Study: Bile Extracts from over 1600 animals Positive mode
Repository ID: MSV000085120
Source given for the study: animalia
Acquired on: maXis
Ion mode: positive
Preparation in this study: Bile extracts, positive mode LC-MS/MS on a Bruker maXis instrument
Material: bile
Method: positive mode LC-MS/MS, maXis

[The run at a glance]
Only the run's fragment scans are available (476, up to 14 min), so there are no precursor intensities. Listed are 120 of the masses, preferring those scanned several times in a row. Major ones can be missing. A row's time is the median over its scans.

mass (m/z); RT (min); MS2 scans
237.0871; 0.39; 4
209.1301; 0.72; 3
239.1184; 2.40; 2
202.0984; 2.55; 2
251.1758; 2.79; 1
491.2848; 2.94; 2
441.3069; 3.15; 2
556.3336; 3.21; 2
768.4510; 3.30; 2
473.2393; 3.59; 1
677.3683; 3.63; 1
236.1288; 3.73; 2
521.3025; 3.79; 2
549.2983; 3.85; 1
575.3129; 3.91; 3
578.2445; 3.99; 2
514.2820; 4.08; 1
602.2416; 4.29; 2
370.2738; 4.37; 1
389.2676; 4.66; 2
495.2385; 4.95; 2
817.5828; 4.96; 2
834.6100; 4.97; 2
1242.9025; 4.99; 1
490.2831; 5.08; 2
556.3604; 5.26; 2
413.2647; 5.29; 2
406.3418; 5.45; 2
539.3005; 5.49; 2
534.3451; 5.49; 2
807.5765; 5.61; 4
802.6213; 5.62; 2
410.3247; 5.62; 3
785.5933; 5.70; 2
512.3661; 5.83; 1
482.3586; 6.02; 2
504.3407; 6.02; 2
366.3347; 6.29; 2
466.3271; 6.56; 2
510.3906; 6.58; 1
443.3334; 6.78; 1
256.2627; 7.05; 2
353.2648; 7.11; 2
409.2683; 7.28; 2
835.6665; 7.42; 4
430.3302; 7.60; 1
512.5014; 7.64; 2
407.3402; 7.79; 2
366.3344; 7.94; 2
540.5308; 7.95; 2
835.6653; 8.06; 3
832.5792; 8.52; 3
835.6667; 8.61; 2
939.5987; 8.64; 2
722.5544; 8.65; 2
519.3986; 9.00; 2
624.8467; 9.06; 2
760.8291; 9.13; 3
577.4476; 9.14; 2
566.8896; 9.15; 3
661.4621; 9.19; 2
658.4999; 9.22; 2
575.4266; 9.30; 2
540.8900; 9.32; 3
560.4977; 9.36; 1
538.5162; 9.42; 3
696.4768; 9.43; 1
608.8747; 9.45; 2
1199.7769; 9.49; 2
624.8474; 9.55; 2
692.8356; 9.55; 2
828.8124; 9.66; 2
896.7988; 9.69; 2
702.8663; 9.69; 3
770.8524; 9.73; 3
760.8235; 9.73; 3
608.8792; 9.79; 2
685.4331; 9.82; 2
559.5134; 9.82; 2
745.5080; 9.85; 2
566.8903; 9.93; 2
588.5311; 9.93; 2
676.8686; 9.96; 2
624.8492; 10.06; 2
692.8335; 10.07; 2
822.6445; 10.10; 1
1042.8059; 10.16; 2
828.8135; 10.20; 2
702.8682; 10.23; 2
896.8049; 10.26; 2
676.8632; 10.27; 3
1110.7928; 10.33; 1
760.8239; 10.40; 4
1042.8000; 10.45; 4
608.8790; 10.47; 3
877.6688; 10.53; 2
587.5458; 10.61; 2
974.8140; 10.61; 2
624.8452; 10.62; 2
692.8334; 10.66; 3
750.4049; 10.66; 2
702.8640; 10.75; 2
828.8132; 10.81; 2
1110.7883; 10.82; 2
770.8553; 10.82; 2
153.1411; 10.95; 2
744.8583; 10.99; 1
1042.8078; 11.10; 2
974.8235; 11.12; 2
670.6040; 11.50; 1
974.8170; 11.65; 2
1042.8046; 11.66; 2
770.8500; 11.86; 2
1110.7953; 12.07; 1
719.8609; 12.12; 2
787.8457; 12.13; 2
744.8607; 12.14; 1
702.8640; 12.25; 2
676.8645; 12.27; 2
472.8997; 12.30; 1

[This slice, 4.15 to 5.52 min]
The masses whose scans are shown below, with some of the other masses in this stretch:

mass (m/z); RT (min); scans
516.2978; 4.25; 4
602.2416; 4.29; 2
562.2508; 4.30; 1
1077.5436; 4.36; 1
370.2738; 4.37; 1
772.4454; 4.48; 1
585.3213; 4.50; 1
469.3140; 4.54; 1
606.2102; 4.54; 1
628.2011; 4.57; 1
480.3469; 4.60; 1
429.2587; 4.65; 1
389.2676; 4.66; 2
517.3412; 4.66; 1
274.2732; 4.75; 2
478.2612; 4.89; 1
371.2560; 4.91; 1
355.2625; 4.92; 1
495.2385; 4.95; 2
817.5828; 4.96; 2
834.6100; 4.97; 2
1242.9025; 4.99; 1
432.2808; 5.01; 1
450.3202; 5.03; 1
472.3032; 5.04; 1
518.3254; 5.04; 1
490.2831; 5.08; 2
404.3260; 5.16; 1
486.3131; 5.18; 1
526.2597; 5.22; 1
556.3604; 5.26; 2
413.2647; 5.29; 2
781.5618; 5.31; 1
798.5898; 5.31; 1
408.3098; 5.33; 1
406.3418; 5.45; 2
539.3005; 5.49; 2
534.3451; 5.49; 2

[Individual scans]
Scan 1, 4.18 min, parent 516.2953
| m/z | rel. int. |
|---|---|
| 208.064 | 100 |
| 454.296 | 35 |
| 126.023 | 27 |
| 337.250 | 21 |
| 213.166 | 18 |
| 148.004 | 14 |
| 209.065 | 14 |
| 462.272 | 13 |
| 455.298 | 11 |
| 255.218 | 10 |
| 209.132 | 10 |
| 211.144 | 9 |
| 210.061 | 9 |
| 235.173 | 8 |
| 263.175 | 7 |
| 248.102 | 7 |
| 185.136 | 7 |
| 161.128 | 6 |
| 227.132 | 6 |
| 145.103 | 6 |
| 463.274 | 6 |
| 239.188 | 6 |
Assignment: [M+H]+ of C26H45NO7S; best candidate, uncertain: CC(CCC(=O)NCCS(=O)(=O)O)C1C(O)CC2C3C(O)CC4CC(O)CCC4(C)C3CCC21C. Estimated probability 0.55. Likely class: Steroids and steroid derivatives.
Structure candidates for C26H45NO7S [M+H]+, most likely first:
- CC(CCC(=O)NCCS(=O)(=O)O)C1C(O)CC2C3C(O)CC4CC(O)CCC4(C)C3CCC21C (0.55)
- Taurocholic acid, CC(CCC(=O)NCCS(=O)(=O)O)C1CCC2C3C(O)CC4CC(O)CCC4(C)C3CC(O)C12C (0.04)
- not listed (0.41)
Peaks:
- 462.272: C26H40NO4S+ loss of 3 H2O
- 454.296: C25H44NO4S+ loss of CH2O3
- 337.250: C24H33O+
- 255.218: C16H31S+
- 209.132: C16H17+
- 185.136: C11H21S+
- 126.023: C2H8NO3S+

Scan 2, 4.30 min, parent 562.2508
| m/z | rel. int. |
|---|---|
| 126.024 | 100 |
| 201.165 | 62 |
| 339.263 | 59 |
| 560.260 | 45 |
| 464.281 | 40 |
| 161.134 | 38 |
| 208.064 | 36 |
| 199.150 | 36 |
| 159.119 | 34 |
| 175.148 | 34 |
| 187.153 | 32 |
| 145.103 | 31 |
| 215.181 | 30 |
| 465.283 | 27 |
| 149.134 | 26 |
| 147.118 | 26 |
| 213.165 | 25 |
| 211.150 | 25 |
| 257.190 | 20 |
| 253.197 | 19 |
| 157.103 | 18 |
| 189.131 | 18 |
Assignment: Ion C26H44NO8S2+, likely [M+H-H2O]+ of C26H45NO9S2; structure open. Estimated probability 0.89. Likely class: Steroids and steroid derivatives.
Peaks:
- 465.283: C26H41O7+ loss of H3NOS2
- 464.281: C26H42NO4S+ loss of H2O4S
- 257.190: C18H25O+
- 215.181: C16H23+
- 213.165: C16H21+
- 208.064: C7H14NO4S+
- 199.150: C15H19+
- 189.131: C10H21OS+
- 187.153: C11H23S+
- 175.148: C13H19+
- 161.134: C12H17+
- 159.119: C12H15+
- 157.103: C12H13+
- 149.134: C11H17+
- 147.118: C11H15+
- 145.103: C11H13+
- 126.024: C2H8NO3S+

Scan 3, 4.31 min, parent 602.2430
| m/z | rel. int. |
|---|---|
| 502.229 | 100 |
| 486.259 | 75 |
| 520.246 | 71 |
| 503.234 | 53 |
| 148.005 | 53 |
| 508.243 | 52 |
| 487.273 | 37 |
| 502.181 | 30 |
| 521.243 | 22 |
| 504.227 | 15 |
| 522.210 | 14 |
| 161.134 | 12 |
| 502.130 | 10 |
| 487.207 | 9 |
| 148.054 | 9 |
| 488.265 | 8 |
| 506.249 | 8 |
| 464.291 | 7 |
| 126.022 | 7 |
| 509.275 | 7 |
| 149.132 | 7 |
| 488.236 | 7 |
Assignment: Likely Taurochenodeoxycholic acid 3-sulfate, CC(CCC(=O)NCCS(=O)(=O)O)C1CCC2C3C(O)CC4CC(OS(=O)(=O)O)CCC4(C)C3CCC12C or a close isomer (C26H45NO9S2, [M+Na]+). Estimated probability 0.76.
Structure candidates for C26H45NO9S2 [M+Na]+, most likely first:
- Taurochenodeoxycholic acid 3-sulfate, CC(CCC(=O)NCCS(=O)(=O)O)C1CCC2C3C(O)CC4CC(OS(=O)(=O)O)CCC4(C)C3CCC12C (0.15)
- Taurochenodeoxycholic acid 7-sulfate, CC(CCC(=O)NCCS(=O)(=O)O)C1CCC2C3C(OS(=O)(=O)O)CC4CC(O)CCC4(C)C3CCC12C (0.06)
- not listed (0.79)
Peaks:
- 520.246: C24H42NO7S2+ loss of C2H3NaO2
- 464.291: C22H42NO9+ loss of C4H3NaS2
- 161.134: C12H17+
- 126.022: C2H8NO3S+

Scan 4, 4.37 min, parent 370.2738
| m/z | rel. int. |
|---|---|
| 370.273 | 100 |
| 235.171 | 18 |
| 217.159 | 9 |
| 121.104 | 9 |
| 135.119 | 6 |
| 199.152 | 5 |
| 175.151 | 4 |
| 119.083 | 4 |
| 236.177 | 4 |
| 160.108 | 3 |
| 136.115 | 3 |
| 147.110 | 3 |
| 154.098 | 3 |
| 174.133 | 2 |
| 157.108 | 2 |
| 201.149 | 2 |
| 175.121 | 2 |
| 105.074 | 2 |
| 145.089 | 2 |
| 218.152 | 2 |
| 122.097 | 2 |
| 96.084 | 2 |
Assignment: Best ion formula, uncertain: C24H36NO2+.

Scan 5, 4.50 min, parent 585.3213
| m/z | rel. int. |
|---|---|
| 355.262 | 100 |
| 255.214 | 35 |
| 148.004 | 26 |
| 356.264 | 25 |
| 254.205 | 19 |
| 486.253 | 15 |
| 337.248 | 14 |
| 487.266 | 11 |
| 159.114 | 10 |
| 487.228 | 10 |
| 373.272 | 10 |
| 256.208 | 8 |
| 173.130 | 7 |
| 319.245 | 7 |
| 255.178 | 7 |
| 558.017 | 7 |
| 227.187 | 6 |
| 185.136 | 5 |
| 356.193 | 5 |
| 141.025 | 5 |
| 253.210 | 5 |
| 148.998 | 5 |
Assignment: Tentatively Cholic acid glucuronide, CC(CCC(=O)O)C1CCC2C3C(O)CC4CC(OC5OC(C(=O)O)C(O)C(O)C5O)CCC4(C)C3CC(O)C12C or a related isomer (C30H48O11, [M+H]+). Estimated probability 0.50. Likely class: Steroids and steroid derivatives.
Peaks:
- 487.266: C28H39O7+
- 373.272: C24H37O3+
- 355.262: C24H35O2+
- 255.214: C19H27+
- 255.178: C18H23O+

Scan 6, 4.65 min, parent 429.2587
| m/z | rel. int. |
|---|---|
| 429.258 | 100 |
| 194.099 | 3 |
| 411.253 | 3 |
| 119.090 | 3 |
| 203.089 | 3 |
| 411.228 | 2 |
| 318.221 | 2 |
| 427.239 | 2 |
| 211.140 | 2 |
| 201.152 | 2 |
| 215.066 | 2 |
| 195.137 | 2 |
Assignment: Ion formula C24H38NaO5+; adduct and structure open. This scan alone may not settle the call.

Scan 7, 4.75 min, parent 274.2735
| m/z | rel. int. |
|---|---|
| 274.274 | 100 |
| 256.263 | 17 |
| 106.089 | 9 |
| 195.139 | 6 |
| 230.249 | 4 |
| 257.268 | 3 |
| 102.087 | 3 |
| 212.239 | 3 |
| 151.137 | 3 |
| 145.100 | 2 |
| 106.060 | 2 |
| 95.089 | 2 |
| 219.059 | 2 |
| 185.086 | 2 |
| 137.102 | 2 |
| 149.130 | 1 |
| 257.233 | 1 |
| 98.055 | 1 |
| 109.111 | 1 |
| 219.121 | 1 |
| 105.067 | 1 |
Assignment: Ion C16H36NO2+, likely [M+H]+ of C16H35NO2; structure open.

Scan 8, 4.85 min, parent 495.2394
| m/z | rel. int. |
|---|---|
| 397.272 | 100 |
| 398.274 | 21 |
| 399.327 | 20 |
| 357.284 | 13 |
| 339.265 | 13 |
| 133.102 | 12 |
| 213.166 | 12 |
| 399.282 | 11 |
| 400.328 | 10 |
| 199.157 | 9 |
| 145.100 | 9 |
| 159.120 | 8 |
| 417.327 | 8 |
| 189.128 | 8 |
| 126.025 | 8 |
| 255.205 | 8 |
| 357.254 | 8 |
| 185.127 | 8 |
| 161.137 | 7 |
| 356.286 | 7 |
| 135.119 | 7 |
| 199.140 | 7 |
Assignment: Best ion formula, uncertain: C24H40NaO7S+. Estimated probability 0.56.
Peaks:
- 397.272: C24H38NaO3+ loss of H2O4S
- 339.265: C22H36NaO+ loss of C2H4O6S
- 161.137: C9H21S+
- 159.120: C9H19S+
- 135.119: C10H15+
- 133.102: C10H13+

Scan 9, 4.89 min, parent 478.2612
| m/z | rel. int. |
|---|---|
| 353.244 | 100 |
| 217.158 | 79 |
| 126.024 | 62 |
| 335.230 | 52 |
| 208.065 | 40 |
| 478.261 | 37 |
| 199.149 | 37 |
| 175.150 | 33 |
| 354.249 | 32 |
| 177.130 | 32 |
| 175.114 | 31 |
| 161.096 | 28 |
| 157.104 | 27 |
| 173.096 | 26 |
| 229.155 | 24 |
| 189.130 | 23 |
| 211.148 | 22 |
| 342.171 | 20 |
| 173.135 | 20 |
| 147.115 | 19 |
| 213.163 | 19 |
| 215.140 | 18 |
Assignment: Ion C26H40NO5S+, likely [M+H]+ of C26H39NO5S; structure open. Estimated probability 0.89. Likely class: Steroids and steroid derivatives.
Structure candidates, most likely first:
- CC(CCC(=O)NCCS(=O)(=O)O)C1CCC2C3C=CC4=CC(=O)CCC4(C)C3CCC12C as [M+H]+ (in silico) (0.17)
- CC(CCC(=O)NCCS(=O)(=O)O)C1CCC2C3C(O)CC4=CC(=O)CCC4(C)C3CCC12C as [M+H-H2O]+ (0.06)
- not listed (0.77)
Peaks:
- 478.261: C26H40NO5S+ (precursor)
- 217.158: C15H21O+
- 213.163: C16H21+
- 211.148: C16H19+
- 208.065: C7H14NO4S+
- 199.149: C15H19+
- 175.150: C13H19+
- 173.096: C12H13O+
- 161.096: C11H13O+
- 157.104: C9H17S+
- 126.024: C2H8NO3S+

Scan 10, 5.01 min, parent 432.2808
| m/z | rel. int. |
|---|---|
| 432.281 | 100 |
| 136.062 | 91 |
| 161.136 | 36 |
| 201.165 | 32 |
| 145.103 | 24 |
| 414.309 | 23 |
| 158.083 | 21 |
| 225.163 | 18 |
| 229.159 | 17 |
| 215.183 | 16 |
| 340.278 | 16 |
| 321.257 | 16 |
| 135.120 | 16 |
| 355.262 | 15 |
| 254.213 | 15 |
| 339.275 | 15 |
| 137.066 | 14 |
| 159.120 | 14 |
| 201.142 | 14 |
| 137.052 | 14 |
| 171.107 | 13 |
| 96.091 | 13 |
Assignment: Best ion formula, uncertain: C24H40NaO5+. The selected precursor is its M+1 isotope peak.

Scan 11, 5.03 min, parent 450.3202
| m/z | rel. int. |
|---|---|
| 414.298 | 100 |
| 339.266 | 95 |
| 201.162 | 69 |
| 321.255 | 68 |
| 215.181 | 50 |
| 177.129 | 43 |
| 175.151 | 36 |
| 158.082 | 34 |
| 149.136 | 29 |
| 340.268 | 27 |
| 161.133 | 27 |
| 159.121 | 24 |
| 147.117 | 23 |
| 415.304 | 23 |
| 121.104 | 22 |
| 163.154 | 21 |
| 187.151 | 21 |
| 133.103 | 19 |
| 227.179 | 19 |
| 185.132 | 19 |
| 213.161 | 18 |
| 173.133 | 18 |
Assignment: Likely Glycoursodeoxycholic acid, CC(CCC(=O)NCC(=O)O)C1CCC2C3C(O)CC4CC(O)CCC4(C)C3CCC12C (C26H43NO5, [M+H]+). Estimated probability 0.83. Likely class: Steroids and steroid derivatives.
Structure candidates for C26H43NO5 [M+H]+, most likely first:
- Glycoursodeoxycholic acid, CC(CCC(=O)NCC(=O)O)C1CCC2C3C(O)CC4CC(O)CCC4(C)C3CCC12C (0.83)
- glycodeoxycholic acid, CC(CCC(=O)NCC(=O)O)C1CCC2C3CCC4CC(O)CCC4(C)C3CC(O)C12C (0.03)
- not listed (0.14)
Peaks:
- 414.298: C26H40NO3+ loss of 2 H2O
- 339.266: C24H35O+
- 321.255: C24H33+
- 227.179: C17H23+
- 215.181: C16H23+
- 201.162: C15H21+
- 187.151: C14H19+
- 185.132: C14H17+
- 177.129: C12H17O+
- 173.133: C13H17+
- 161.133: C12H17+
- 158.082: C7H12NO3+ (*C(C)CCC(=O)NCC(=O)O)
- 147.117: C11H15+
- 133.103: C10H13+

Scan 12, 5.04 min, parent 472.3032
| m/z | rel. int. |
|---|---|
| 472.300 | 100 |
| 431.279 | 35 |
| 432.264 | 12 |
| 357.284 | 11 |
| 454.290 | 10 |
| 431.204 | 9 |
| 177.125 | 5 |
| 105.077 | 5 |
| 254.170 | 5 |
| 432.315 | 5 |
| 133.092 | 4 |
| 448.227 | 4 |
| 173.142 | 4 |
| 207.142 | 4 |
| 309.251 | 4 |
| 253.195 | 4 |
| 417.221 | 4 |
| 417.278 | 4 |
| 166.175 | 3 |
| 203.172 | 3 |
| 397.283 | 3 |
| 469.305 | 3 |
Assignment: Elutes with scan 11, and the two masses fit one molecule, C26H43NO5, as [M+H]+ there and [M+Na]+ here. The ion is then C26H43NNaO5+.
Structure candidates for C26H43NO5 [M+Na]+, most likely first:
- Glycohyodeoxycholic acid, CC(CCC(=O)NCC(=O)O)C1CCC2C3CC(O)C4CC(O)CCC4(C)C3CCC12C (0.07)
- Glycoursodeoxycholic acid, CC(CCC(=O)NCC(=O)O)C1CCC2C3C(O)CC4CC(O)CCC4(C)C3CCC12C (0.03)
- not listed (0.90)
Peaks:
- 472.300: C26H43NNaO5+ (precursor)
- 454.290: C26H41NNaO4+ loss of H2O
- 357.284: C24H37O2+ loss of C2H6NNaO3
- 177.125: C10H18NaO+

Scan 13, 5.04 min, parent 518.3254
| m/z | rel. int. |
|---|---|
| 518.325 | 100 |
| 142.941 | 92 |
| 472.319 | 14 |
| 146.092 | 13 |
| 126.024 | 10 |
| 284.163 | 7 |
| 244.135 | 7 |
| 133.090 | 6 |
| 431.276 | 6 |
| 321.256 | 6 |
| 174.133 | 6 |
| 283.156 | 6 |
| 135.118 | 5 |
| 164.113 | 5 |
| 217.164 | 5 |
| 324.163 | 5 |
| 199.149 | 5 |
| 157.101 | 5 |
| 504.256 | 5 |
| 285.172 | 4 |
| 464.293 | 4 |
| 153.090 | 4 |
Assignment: Best ion formula, uncertain: C26H49NO7P+. This scan alone may not settle the call.

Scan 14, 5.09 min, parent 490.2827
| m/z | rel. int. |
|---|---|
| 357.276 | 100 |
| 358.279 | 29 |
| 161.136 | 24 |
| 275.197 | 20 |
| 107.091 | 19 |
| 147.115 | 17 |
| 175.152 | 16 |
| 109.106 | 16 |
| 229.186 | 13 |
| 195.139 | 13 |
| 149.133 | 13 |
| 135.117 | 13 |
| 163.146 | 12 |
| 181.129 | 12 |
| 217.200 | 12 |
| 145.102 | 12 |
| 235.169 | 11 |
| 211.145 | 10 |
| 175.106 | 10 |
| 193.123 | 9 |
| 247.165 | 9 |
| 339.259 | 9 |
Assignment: Ion formula C24H44NO7S+; adduct and structure open.

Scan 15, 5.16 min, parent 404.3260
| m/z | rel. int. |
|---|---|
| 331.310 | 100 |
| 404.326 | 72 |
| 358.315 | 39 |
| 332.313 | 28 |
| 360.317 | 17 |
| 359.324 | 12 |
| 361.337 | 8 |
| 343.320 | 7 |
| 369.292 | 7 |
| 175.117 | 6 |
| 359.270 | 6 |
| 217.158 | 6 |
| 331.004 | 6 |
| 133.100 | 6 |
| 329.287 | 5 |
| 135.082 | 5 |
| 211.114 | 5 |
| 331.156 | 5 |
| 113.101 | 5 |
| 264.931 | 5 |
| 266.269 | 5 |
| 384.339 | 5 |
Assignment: Ion C24H42N3O2+, likely [M+H]+ of C24H41N3O2; structure open. This scan alone may not settle the call. Estimated probability 0.90.
Structure candidates for C24H41N3O2 [M+H]+, most likely first:
- CCCCCCCCC=CCCCCCCCC1NC(C(=O)O)Cc2[nH]cnc21 (in silico) (0.18)
- not listed (0.82)
Peaks:
- 404.326: C24H42N3O2+ (precursor)
- 369.292: C24H37N2O+ loss of H2O + NH3
- 359.270: C22H35N2O2+ loss of C2H7N
- 331.310: C22H39N2+ loss of C2H3NO2
- 329.287: C23H37O+ loss of CH5N3O
- 217.158: C15H21O+ loss of C9H21N3O
- 211.114: C15H15O+
- 135.082: C9H11O+
- 133.100: C10H13+

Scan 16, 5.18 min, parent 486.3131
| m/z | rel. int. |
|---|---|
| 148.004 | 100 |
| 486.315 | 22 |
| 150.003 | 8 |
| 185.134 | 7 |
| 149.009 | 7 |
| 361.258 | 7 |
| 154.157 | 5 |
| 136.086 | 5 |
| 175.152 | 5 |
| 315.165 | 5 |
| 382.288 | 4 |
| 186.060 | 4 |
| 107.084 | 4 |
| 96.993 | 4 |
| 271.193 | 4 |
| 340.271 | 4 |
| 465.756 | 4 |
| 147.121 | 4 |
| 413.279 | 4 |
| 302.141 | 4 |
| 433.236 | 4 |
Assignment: Best ion formula, uncertain: C27H45NNaO5+. This scan alone may not settle the call. Estimated probability 0.72.
Structure candidates for C27H45NO5 [M+Na]+, most likely first:
- COC(=O)CNC(=O)CCC(C)C1CCC2C3C(O)CC4CC(O)CCC4(C)C3CCC12C (0.08)
- Sarcoursodeoxycholic acid, CC(CCC(=O)N(C)CC(=O)O)C1CCC2C3C(O)CC4CC(O)CCC4(C)C3CCC12C (0.05)
- CC(CCC(=O)NCCC(=O)O)C1CCC2C3CCC4CC(O)CCC4(C)C3CC(O)C12C (0.03)
- not listed (0.84)
Peaks:
- 271.193: C15H27O4+
- 185.134: C14H17+
- 96.993: C4HO3+

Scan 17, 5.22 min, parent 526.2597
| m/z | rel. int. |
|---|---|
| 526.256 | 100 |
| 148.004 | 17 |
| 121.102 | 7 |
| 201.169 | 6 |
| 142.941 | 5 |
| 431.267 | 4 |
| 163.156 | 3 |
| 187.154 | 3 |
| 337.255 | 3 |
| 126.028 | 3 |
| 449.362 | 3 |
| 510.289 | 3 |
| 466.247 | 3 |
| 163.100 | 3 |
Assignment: Fragments with one fitting formula: 163.156 C6H19N4O+, 121.102 C9H13+.

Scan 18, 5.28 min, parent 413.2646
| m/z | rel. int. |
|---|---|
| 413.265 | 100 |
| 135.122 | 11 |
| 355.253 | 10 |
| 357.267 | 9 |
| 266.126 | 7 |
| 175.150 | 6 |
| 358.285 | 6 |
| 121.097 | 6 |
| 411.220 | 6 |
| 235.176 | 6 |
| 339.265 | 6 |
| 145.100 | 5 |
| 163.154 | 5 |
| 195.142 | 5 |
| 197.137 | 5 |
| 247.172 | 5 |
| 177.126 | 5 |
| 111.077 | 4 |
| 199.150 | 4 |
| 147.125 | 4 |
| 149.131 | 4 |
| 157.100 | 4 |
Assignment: Best ion formula, uncertain: C24H38NaO4+.

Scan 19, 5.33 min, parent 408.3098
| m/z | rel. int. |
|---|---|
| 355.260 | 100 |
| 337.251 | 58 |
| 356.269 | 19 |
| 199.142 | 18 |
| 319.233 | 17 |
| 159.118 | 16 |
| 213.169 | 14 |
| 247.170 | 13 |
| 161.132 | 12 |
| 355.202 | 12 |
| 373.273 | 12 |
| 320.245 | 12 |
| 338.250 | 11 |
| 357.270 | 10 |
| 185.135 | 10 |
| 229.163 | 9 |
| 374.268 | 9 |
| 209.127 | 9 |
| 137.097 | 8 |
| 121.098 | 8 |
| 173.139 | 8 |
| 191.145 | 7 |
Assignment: Best ion formula, uncertain: C24H42NO4+.

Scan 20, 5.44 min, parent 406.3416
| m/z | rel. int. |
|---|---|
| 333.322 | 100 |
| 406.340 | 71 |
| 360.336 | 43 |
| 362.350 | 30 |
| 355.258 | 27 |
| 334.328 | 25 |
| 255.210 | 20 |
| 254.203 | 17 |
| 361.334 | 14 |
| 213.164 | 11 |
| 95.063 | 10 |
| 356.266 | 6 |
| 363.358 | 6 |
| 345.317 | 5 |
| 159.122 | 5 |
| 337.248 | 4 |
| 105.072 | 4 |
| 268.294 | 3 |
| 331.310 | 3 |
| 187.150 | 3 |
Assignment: Ion C24H44N3O2+, likely [M+H]+ of C24H43N3O2; structure open.

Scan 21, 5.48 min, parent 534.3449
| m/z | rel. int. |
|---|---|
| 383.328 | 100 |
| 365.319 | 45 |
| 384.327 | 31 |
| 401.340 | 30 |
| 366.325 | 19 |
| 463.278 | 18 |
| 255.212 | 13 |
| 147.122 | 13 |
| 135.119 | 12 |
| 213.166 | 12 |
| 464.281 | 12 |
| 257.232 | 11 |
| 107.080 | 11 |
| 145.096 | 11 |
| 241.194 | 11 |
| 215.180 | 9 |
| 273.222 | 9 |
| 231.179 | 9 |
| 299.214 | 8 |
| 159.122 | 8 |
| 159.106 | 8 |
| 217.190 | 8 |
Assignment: Ion formula C27H52NO7S+; adduct and structure open. Estimated probability 0.96. Likely class: Steroids and steroid derivatives. This scan alone may not settle the call.
Peaks:
- 464.281: C26H42NO4S+
- 463.278: C23H43O7S+ loss of C4H9N
- 273.222: C19H29O+
- 257.232: C16H33S+
- 241.194: C18H25+
- 231.179: C13H27OS+
- 215.180: C16H23+
- 159.122: C9H19S+
- 147.122: C8H19S+
- 135.119: C10H15+

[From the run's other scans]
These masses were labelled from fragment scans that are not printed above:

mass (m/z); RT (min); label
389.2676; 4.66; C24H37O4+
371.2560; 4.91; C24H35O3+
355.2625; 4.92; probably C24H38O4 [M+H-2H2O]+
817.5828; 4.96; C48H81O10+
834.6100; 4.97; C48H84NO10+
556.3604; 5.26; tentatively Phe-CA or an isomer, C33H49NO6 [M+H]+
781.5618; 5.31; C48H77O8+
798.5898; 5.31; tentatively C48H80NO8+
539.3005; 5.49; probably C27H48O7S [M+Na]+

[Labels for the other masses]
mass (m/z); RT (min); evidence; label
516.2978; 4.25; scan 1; tentatively CC(CCC(=O)NCCS(=O)(=O)O)C1C(O)CC2C3C(O)CC4CC(O)CCC4(C)C3CCC21C, C26H45NO7S [M+H]+
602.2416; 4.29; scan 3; likely Taurochenodeoxycholic acid 3-sulfate or an isomer, C26H45NO9S2 [M+Na]+
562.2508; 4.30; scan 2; probably C26H45NO9S2 [M+H-H2O]+
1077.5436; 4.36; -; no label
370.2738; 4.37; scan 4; tentatively C24H36NO2+
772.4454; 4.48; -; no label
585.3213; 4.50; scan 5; tentatively Cholic acid glucuronide or an isomer, C30H48O11 [M+H]+
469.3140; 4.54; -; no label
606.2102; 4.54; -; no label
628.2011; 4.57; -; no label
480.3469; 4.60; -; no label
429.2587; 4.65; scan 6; probably C24H38NaO5+
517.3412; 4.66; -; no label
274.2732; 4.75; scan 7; probably C16H35NO2 [M+H]+
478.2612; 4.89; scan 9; probably C26H39NO5S [M+H]+
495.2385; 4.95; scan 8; tentatively C24H40NaO7S+
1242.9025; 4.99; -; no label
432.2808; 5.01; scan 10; perhaps an isotope peak of C24H40NaO5+
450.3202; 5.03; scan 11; likely Glycoursodeoxycholic acid, C26H43NO5 [M+H]+
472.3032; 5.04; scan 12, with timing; probably [M+Na]+ of the molecule that gives 450.3202 (likely Glycoursodeoxycholic acid)
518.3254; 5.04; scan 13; tentatively C26H49NO7P+
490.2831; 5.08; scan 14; probably C24H44NO7S+
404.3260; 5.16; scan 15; probably C24H41N3O2 [M+H]+
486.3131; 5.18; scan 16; tentatively C27H45NNaO5+
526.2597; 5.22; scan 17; no label
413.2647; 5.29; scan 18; tentatively C24H38NaO4+
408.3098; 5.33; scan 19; tentatively C24H42NO4+
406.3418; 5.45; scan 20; probably C24H43N3O2 [M+H]+
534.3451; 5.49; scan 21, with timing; probably [M+NH4]+ of the molecule that gives 539.3005 (C27H48O7S)

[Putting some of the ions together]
- At 5.03 min, 2 masses probably come from one molecule, likely Glycoursodeoxycholic acid (C26H43NO5): 450.3202 [M+H]+ and 472.3032 [M+Na]+.
- At 5.49 min, 2 masses probably come from one molecule, C27H48O7S: 539.3005 [M+Na]+ and 534.3451 [M+NH4]+.